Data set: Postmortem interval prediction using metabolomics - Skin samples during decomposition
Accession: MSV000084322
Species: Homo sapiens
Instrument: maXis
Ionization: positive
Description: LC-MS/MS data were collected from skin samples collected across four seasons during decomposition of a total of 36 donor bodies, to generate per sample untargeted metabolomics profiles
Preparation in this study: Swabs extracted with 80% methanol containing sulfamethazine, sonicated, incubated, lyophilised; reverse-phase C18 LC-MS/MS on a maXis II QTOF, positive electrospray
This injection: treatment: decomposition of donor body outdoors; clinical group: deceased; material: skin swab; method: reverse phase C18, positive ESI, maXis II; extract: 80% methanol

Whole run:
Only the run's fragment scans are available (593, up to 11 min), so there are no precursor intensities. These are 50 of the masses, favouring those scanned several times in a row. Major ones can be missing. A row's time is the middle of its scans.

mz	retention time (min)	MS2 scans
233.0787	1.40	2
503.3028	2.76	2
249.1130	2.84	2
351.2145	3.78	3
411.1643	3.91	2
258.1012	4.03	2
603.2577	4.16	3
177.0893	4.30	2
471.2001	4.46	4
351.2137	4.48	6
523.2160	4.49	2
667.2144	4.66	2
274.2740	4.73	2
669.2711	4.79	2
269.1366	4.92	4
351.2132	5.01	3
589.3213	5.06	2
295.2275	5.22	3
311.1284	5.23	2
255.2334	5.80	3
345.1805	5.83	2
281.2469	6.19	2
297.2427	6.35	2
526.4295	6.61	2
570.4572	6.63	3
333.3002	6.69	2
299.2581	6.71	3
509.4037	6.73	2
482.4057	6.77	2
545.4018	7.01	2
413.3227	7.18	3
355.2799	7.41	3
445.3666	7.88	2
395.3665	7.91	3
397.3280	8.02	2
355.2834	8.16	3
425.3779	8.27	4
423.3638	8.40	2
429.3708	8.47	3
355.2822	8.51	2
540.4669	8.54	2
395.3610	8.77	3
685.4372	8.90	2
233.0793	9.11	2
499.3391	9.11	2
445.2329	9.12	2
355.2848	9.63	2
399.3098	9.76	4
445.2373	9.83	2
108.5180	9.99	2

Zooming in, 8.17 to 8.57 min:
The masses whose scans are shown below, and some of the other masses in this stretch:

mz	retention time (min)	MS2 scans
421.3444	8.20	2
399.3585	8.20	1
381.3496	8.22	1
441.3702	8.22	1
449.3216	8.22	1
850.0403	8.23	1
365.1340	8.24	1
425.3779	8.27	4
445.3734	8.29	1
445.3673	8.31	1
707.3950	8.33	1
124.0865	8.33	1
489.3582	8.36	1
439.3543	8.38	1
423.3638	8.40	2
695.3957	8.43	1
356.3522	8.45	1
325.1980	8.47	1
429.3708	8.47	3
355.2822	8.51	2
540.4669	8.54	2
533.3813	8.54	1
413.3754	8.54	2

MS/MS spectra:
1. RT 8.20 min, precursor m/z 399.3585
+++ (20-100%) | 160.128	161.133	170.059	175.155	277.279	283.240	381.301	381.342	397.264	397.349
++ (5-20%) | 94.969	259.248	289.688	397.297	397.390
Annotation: Tentative composition C28H47O+. This scan alone may not settle the call.

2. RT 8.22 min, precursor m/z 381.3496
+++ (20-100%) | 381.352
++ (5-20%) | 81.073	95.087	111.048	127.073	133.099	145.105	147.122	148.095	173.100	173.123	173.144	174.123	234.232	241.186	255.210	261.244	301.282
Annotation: Tentative composition C28H45+. This scan alone may not settle the call.

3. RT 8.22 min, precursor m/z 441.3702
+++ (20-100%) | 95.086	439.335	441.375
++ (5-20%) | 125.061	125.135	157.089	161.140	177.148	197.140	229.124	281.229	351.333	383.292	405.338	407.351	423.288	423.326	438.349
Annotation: Tentative composition C30H49O2+. This scan alone may not settle the call.

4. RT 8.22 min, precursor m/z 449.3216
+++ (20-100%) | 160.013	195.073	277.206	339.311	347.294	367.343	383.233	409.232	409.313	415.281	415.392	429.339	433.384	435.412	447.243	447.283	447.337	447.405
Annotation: The ion is C25H46NaO5+. Another ion of the same compound would help confirm this.

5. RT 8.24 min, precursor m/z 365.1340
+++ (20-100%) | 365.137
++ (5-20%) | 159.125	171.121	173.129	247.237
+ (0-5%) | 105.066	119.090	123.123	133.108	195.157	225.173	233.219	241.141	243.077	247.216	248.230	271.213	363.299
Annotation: Tentative composition C20H22NaO5+. Another ion of the same compound would help confirm this.

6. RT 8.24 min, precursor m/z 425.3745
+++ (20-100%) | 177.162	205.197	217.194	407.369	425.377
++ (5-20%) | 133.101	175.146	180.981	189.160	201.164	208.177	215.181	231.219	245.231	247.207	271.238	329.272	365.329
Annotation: Tentative composition C30H49O+.

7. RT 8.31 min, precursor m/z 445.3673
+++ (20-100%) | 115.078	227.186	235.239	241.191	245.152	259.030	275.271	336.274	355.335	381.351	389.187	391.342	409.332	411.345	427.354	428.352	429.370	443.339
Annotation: Tentative composition C29H49O3+. Some main peaks are unassigned, so the spectrum may be mixed.

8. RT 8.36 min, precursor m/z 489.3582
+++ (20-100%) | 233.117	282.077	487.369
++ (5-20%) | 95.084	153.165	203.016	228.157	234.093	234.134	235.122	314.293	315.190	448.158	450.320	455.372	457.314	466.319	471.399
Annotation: Neutral losses: H2S to 455.372. By mass alone: 153.165 C11H21+. No confident formula. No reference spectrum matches.

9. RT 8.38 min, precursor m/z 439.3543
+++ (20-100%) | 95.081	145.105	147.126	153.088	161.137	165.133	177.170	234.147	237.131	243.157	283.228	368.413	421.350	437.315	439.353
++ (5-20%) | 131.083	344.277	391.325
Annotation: Tentative composition C30H47O2+. This scan alone may not settle the call. Some main peaks are unassigned, so the spectrum may be mixed.

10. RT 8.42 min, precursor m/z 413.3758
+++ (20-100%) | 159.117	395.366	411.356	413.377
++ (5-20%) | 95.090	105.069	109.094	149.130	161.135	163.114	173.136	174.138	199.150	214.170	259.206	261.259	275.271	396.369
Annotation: Tentative composition C29H49O+.

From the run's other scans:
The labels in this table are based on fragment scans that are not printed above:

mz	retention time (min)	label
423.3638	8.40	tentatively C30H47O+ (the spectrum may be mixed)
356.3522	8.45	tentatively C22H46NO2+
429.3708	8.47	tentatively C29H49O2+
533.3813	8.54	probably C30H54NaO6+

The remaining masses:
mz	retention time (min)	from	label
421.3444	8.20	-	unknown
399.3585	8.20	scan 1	tentatively C28H47O+
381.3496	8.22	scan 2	tentatively C28H45+
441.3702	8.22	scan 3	tentatively C30H49O2+
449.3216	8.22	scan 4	probably C25H46NaO5+
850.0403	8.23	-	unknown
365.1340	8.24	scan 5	tentatively C20H22NaO5+
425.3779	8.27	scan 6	tentatively C30H49O+
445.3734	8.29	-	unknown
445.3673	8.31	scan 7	tentatively C29H49O3+ (the spectrum may be mixed)
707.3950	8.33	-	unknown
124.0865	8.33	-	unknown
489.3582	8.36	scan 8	unknown
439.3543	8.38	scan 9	tentatively C30H47O2+ (the spectrum may be mixed)
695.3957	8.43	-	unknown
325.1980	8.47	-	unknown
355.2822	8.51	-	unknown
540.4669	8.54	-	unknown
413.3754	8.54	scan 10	tentatively C29H49O+